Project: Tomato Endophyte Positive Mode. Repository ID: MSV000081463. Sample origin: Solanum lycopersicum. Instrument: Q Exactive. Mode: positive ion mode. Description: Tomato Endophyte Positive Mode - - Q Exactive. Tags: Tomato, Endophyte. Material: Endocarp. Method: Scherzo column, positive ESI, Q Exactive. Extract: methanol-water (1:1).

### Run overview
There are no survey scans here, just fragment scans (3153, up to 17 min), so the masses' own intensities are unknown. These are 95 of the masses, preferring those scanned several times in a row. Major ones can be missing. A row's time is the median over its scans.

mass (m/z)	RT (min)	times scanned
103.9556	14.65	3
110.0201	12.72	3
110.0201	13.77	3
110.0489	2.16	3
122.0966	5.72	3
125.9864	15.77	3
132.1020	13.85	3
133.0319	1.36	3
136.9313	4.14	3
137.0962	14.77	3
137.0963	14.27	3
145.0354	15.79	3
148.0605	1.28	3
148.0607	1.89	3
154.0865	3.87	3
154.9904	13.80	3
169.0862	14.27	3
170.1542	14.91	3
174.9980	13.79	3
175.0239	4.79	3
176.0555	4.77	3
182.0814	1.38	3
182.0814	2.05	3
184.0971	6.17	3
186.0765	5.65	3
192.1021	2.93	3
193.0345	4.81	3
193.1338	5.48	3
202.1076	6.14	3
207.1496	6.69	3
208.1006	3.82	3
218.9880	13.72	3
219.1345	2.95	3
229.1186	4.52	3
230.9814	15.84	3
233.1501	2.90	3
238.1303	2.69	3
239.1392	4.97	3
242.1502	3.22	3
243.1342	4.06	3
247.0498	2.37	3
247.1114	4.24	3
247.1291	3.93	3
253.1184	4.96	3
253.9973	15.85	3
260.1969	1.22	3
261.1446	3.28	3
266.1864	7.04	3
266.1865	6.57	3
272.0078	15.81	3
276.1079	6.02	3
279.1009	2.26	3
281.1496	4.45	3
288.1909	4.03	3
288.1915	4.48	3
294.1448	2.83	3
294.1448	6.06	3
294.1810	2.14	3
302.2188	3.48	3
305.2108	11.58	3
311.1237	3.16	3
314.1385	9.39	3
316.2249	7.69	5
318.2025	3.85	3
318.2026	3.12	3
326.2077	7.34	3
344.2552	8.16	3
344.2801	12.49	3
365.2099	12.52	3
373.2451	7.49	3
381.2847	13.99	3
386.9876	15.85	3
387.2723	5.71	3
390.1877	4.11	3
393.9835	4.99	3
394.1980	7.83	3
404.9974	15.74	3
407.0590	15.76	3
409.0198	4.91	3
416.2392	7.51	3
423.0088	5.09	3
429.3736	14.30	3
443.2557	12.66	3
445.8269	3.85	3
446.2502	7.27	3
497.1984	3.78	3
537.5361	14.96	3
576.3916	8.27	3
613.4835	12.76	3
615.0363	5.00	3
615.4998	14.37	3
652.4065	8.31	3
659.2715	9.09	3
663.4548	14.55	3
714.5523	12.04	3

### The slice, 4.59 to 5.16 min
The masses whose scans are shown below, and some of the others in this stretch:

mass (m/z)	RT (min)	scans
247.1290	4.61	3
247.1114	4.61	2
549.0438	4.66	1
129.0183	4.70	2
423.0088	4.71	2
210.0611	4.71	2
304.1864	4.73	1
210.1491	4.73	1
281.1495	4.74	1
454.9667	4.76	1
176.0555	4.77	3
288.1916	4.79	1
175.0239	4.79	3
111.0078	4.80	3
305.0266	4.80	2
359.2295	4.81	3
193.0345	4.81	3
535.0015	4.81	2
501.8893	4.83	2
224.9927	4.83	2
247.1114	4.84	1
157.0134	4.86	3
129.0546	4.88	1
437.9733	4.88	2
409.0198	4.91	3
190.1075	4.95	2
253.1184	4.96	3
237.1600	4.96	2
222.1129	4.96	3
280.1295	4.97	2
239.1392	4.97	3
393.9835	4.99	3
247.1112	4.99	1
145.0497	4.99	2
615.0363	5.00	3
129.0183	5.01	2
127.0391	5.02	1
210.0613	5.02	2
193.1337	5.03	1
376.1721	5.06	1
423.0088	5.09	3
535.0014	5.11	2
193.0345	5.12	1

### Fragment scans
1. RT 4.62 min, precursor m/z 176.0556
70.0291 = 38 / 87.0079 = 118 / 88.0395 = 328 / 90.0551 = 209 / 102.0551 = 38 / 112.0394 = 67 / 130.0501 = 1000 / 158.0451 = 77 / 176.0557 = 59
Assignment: [M+H]+ of C6H9NO5; a weak lead is Alanine, N-(carboxyacetyl)-, CC(NC(=O)CC(=O)O)C(=O)O or something close to it. (p = 0.51). Likely class: Carboxylic acids and derivatives.
Structure candidates for C6H9NO5 [M+H]+, most likely first:
Alanine, N-(carboxyacetyl)-, CC(NC(=O)CC(=O)O)C(=O)O: 37%
3-hydroxy-2-(2-oxopropanoylamino)propanoic acid, CC(=O)C(=O)NC(CO)C(=O)O: 5%
something else: 58%
Assigned peaks:
176.0557: C6H10NO5+ (precursor)
158.0451: C6H8NO4+ loss of H2O
130.0501: C5H8NO3+ loss of CH2O2
112.0394: C5H6NO2+ loss of CH2O2 + H2O
90.0551: C3H8NO2+ loss of C3H2O3
88.0395: C3H6NO2+ loss of C3H4O3
87.0079: C3H3O3+ loss of C3H7NO2

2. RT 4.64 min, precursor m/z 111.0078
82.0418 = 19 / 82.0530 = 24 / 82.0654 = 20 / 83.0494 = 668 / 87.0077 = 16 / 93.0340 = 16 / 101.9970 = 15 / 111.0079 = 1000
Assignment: The ion is C5H3O3+. May be an in-source fragment.

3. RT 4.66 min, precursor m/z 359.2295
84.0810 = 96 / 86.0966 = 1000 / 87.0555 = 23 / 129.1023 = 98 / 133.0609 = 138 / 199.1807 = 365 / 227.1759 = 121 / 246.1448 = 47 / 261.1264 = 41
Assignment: [M+H]+ of C16H30N4O5; a weak lead is Ile-Leu-Asn, CCC(C)C(N)C(=O)NC(CC(C)C)C(=O)NC(CC(N)=O)C(=O)O or something close to it. (p = 0.51). Likely class: Polypeptides.
Structure candidates for C16H30N4O5 [M+H]+, most likely first:
Ile-Leu-Asn, CCC(C)C(N)C(=O)NC(CC(C)C)C(=O)NC(CC(N)=O)C(=O)O: 5%
Leu-Leu-Asn, CC(C)CC(N)C(=O)NC(CC(C)C)C(=O)NC(CC(N)=O)C(=O)O: 5%
Leu-Ile-Asn, CCC(C)C(NC(=O)C(N)CC(C)C)C(=O)NC(CC(N)=O)C(=O)O: 5%
Ile-Ile-Asn, CCC(C)C(N)C(=O)NC(C(=O)NC(CC(N)=O)C(=O)O)C(C)CC: 5%
something else: 80%
Assigned peaks:
246.1448: C10H20N3O4+
227.1759: C12H23N2O2+
199.1807: C11H23N2O+
133.0609: C4H9N2O3+
129.1023: C6H13N2O+
86.0966: C5H12N+
84.0810: C5H10N+

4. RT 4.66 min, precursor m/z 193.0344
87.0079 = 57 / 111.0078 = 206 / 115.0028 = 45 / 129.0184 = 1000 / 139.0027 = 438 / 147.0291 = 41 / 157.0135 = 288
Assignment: C6H8O7, seen as [M+H]+. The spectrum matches Citric acid, O=C(O)CC(O)(CC(=O)O)C(=O)O (MSI level 2). No standard was run, so an isomer is possible. Belongs to Carboxylic acids and derivatives.
Assigned peaks:
157.0135: C6H5O5+ loss of 2 H2O
147.0291: C5H7O5+ loss of CH2O2
129.0184: C5H5O4+ loss of CH2O2 + H2O
115.0028: C4H3O4+ loss of C2H6O3
111.0078: C5H3O3+
87.0079: C3H3O3+

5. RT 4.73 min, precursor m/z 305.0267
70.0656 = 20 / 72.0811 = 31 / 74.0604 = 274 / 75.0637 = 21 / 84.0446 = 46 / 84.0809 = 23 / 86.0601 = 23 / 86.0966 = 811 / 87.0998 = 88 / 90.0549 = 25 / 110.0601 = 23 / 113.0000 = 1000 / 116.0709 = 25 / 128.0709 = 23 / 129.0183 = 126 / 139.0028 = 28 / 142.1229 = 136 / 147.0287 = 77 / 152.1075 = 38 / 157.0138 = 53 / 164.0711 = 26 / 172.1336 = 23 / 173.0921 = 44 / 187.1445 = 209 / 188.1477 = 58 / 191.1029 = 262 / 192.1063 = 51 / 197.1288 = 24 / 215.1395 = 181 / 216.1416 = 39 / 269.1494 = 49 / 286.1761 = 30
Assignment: Small ions: 157.0138 C6H5O5+, 86.0966 C5H12N+, 74.0604 C3H8NO+. Commonly read as 86.0966 (leucine or isoleucine immonium), though other structures fit. No formula scored well. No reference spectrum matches.

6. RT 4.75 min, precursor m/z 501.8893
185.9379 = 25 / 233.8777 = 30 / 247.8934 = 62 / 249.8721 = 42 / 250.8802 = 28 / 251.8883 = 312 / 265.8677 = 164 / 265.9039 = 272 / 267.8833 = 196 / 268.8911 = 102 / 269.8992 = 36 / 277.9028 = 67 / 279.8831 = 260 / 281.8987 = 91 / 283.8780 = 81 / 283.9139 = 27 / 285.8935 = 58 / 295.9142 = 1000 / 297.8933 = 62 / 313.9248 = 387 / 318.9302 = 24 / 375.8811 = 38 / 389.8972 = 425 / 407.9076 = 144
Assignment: Likely inorganic or metal-containing ion. (p = 0.80)

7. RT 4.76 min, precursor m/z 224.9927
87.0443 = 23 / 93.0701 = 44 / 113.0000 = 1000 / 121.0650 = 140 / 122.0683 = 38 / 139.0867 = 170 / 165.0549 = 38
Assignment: Possibly a dimer of the ion at 113.0000. No formula scored well. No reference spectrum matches.

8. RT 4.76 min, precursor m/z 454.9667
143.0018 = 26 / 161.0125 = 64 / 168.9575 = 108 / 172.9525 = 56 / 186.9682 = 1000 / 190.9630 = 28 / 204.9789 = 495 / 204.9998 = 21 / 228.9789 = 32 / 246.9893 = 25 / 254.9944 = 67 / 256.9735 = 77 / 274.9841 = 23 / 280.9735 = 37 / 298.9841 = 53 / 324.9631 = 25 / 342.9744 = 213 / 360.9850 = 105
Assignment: Likely inorganic or metal-containing ion. (p = 0.80)

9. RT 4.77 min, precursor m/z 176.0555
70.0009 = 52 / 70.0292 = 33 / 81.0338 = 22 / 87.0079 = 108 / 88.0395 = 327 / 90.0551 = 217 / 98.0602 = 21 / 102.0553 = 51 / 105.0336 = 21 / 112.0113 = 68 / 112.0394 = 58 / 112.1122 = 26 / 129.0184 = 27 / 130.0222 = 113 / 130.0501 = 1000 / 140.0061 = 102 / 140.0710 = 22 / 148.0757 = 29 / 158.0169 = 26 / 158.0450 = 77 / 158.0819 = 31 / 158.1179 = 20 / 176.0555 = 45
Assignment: The ion is C6H10NO5+. (p = 1.00). Likely class: Carboxylic acids and derivatives.
Assigned peaks:
176.0555: C6H10NO5+ (precursor)
158.0450: C6H8NO4+ loss of H2O
130.0501: C5H8NO3+ loss of CH2O2
112.0394: C5H6NO2+ loss of CH2O2 + H2O
102.0553: C4H8NO2+ loss of C2H2O3
90.0551: C3H8NO2+ loss of C3H2O3
88.0395: C3H6NO2+ loss of C3H4O3
87.0079: C3H3O3+ loss of C3H7NO2

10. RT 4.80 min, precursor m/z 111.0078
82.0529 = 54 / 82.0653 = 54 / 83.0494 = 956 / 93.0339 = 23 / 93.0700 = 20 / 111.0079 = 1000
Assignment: Ion formula probably C5H3O3+. Another ion of the same compound would help confirm this.

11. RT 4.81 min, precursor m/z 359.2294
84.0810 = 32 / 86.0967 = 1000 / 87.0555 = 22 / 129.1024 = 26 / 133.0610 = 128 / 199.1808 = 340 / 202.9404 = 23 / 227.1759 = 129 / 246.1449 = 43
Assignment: [M+H]+ of C16H30N4O5; a weak lead is Ile-Leu-Asn, CCC(C)C(N)C(=O)NC(CC(C)C)C(=O)NC(CC(N)=O)C(=O)O or something close to it. (p = 0.51). Likely class: Polypeptides.
Structure candidates for C16H30N4O5 [M+H]+, most likely first:
Ile-Leu-Asn, CCC(C)C(N)C(=O)NC(CC(C)C)C(=O)NC(CC(N)=O)C(=O)O: 5%
Leu-Leu-Asn, CC(C)CC(N)C(=O)NC(CC(C)C)C(=O)NC(CC(N)=O)C(=O)O: 5%
Leu-Ile-Asn, CCC(C)C(NC(=O)C(N)CC(C)C)C(=O)NC(CC(N)=O)C(=O)O: 5%
Ile-Ile-Asn, CCC(C)C(N)C(=O)NC(C(=O)NC(CC(N)=O)C(=O)O)C(C)CC: 5%
something else: 80%
Assigned peaks:
246.1449: C10H20N3O4+
227.1759: C12H23N2O2+
199.1808: C11H23N2O+
133.0610: C4H9N2O3+
86.0967: C5H12N+

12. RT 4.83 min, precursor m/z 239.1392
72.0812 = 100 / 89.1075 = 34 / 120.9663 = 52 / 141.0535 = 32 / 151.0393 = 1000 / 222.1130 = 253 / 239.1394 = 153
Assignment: Ion C12H19N2O3+, likely [M+H]+ of C12H18N2O3; structure open. (p = 1.00).
Structure candidates for C12H18N2O3 [M+H]+, most likely first:
COc1cc(C(=O)NCCCCN)ccc1O (in silico): 21%
something else: 79%
Assigned peaks:
239.1394: C12H19N2O3+ (precursor)
222.1130: C12H16NO3+ loss of NH3
151.0393: C8H7O3+ loss of C4H12N2
72.0812: C4H10N+

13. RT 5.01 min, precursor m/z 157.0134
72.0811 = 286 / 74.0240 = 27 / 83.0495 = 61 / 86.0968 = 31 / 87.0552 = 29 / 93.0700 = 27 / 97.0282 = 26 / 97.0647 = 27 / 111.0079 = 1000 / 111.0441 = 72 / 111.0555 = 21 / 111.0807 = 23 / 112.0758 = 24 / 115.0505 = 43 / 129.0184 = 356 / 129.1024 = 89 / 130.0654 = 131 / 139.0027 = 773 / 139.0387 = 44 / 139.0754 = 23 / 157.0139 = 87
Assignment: This mass peaks at the same time as that of scan 4, and the two masses fit one molecule, C6H8O7, as [M+H]+ there and [M+H-2H2O]+ here. That would make the ion C6H5O5+.
Assigned peaks:
157.0139: C6H5O5+ (precursor)
129.0184: C5H5O4+ loss of CO
111.0079: C5H3O3+ loss of CH2O2

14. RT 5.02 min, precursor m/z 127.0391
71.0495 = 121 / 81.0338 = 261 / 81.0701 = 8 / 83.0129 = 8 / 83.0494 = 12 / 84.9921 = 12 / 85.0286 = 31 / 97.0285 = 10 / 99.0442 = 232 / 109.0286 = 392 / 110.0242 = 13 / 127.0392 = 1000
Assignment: The ion is C6H7O3+. (p = 1.00).
Assigned peaks:
127.0392: C6H7O3+ (precursor)
109.0286: C6H5O2+ loss of H2O
99.0442: C5H7O2+ loss of CO
85.0286: C4H5O2+ loss of C2H2O
81.0338: C5H5O+ loss of CH2O2
71.0495: C4H7O+ loss of C2O2

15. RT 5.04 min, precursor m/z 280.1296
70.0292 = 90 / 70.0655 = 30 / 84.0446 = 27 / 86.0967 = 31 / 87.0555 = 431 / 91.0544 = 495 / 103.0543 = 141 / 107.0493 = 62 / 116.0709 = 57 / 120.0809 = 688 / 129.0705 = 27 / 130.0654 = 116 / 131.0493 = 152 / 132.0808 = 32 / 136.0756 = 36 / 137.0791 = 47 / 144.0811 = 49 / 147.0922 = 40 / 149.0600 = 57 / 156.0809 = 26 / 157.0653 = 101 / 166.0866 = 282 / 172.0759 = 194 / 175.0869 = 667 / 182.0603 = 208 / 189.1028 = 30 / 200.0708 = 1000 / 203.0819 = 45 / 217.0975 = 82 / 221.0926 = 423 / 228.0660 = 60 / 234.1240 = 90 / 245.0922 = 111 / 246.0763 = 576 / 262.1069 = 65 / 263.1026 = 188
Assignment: Neutral formula C13H17N3O4 ([M+H]+); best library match asparaginyl-phenylalanine, SMILES NC(=O)CC(N)C(=O)NC(Cc1ccccc1)C(=O)O. (Carboxylic acids and derivatives).
Assigned peaks:
263.1026: C13H15N2O4+ loss of NH3
245.0922: C13H13N2O3+ loss of H2O + NH3
234.1240: C12H16N3O2+ loss of CH2O2
221.0926: C11H13N2O3+ from *C(N)C(=O)NC(Cc1ccccc1)C(=O)O
217.0975: C12H13N2O2+ loss of CH5NO2
203.0819: C11H11N2O2+ loss of C2H7NO2
200.0708: C12H10NO2+
189.1028: C11H13N2O+ loss of C2H5NO3
182.0603: C12H8NO+
175.0869: C10H11N2O+
172.0759: C11H10NO+
166.0866: C9H12NO2+ from *NC(Cc1ccccc1)C(=O)O
157.0653: C11H9O+
156.0809: C11H10N+
149.0600: C9H9O2+ from *C(Cc1ccccc1)C(=O)O
131.0493: C9H7O+
130.0654: C9H8N+
120.0809: C8H10N+ phenylalanine immonium
107.0493: C7H7O+
103.0543: C8H7+
91.0544: C7H7+ benzyl/tropylium
87.0555: C3H7N2O+
86.0967: C5H12N+

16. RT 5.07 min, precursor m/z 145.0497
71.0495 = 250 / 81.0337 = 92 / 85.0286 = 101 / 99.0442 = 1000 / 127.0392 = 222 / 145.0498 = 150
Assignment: The ion is C6H9O4+. (p = 1.00).
Assigned peaks:
145.0498: C6H9O4+ (precursor)
127.0392: C6H7O3+ loss of H2O
99.0442: C5H7O2+ loss of CH2O2
85.0286: C4H5O2+ loss of C2H4O2
81.0337: C5H5O+ loss of CH2O2 + H2O
71.0495: C4H7O+ loss of C2H2O3

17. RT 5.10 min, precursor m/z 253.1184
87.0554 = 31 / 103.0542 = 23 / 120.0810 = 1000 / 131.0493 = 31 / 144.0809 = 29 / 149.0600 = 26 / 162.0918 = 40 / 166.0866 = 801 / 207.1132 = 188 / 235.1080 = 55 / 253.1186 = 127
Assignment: C12H16N2O4, [M+H]+: Ser-phe or an isomer (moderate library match). NC(CO)C(=O)NC(Cc1ccccc1)C(=O)O. Class: Organic acids and derivatives / Carboxylic acids and derivatives.
Assigned peaks:
253.1186: C12H17N2O4+ (precursor)
235.1080: C12H15N2O3+ loss of H2O
207.1132: C11H15N2O2+ loss of CH2O2
166.0866: C9H12NO2+ loss of C3H5NO2
162.0918: C10H12NO+ loss of C2H5NO3
149.0600: C9H9O2+
144.0809: C10H10N+
131.0493: C9H7O+
120.0810: C8H10N+
87.0554: C3H7N2O+

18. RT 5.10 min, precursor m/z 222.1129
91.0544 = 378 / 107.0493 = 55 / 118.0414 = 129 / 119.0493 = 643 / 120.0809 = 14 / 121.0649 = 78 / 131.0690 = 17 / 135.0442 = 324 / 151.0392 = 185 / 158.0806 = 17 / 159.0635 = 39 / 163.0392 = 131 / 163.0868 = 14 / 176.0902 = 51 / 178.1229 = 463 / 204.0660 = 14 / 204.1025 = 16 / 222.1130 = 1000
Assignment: The ion is C12H16NO3+. (p = 1.00).
Assigned peaks:
222.1130: C12H16NO3+ (precursor)
178.1229: C11H16NO+ loss of CO2
163.0392: C9H7O3+ loss of C3H9N
151.0392: C8H7O3+ loss of C4H9N
135.0442: C8H7O2+ loss of C4H9NO
121.0649: C8H9O+
119.0493: C8H7O+
118.0414: C8H6O+•
107.0493: C7H7O+
91.0544: C7H7+

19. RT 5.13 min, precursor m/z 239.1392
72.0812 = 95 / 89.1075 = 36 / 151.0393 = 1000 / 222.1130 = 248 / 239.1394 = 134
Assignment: Ion C12H19N2O3+, likely [M+H]+ of C12H18N2O3; structure open. (p = 1.00).
Structure candidates for C12H18N2O3 [M+H]+, most likely first:
COc1cc(C(=O)NCCCCN)ccc1O (in silico): 21%
something else: 79%
Assigned peaks:
239.1394: C12H19N2O3+ (precursor)
222.1130: C12H16NO3+ loss of NH3
151.0393: C8H7O3+ loss of C4H12N2
72.0812: C4H10N+

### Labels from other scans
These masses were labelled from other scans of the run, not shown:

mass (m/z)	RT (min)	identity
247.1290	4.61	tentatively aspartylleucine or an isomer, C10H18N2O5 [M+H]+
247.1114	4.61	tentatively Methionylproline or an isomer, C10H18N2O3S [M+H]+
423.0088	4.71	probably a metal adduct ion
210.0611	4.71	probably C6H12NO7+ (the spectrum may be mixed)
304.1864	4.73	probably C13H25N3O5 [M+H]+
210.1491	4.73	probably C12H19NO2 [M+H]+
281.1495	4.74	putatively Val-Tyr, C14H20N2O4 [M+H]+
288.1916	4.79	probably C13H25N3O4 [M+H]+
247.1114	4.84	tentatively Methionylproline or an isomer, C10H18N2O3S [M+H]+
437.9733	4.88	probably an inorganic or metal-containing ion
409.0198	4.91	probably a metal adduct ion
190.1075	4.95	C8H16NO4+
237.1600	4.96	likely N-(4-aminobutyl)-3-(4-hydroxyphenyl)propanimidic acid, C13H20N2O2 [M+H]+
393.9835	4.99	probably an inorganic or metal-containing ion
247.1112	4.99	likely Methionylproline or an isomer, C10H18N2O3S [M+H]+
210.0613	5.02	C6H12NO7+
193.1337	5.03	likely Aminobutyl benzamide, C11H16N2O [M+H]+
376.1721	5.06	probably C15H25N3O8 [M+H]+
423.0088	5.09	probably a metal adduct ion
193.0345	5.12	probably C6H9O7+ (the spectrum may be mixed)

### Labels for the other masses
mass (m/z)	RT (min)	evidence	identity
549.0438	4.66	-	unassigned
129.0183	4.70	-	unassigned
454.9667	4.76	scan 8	probably an inorganic or metal-containing ion
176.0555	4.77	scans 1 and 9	tentatively Alanine, N-(carboxyacetyl)- or an isomer, C6H9NO5 [M+H]+
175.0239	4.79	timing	probably [M+H-H2O]+ of the molecule that gives 193.0345 (putatively Citric acid)
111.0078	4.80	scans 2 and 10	probably C5H3O3+
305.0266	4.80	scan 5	unassigned
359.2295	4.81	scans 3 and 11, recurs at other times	tentatively Ile-Leu-Asn or an isomer, C16H30N4O5 [M+H]+ (perhaps background, or a peak's tail)
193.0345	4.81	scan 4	putatively Citric acid, C6H8O7 [M+H]+
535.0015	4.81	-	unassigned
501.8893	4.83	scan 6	probably an inorganic or metal-containing ion
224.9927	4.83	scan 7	unassigned
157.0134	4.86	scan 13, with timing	probably [M+H-2H2O]+ of the molecule that gives 193.0345 (putatively Citric acid)
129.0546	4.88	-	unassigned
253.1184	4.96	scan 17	tentatively Ser-phe or an isomer, C12H16N2O4 [M+H]+
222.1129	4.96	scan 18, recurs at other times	C12H16NO3+ (perhaps background, or a peak's tail)
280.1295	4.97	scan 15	putatively asparaginyl-phenylalanine, C13H17N3O4 [M+H]+
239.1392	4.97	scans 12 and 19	probably C12H18N2O3 [M+H]+
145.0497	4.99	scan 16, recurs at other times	C6H9O4+ (perhaps background, or a peak's tail)
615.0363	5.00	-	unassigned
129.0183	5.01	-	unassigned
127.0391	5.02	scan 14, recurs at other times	C6H7O3+ (perhaps background, or a peak's tail)
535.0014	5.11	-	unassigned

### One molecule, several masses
- At 4.81 min, 3 masses probably come from one molecule, putatively Citric acid (C6H8O7): 193.0345 [M+H]+, 175.0239 [M+H-H2O]+ and 157.0134 [M+H-2H2O]+.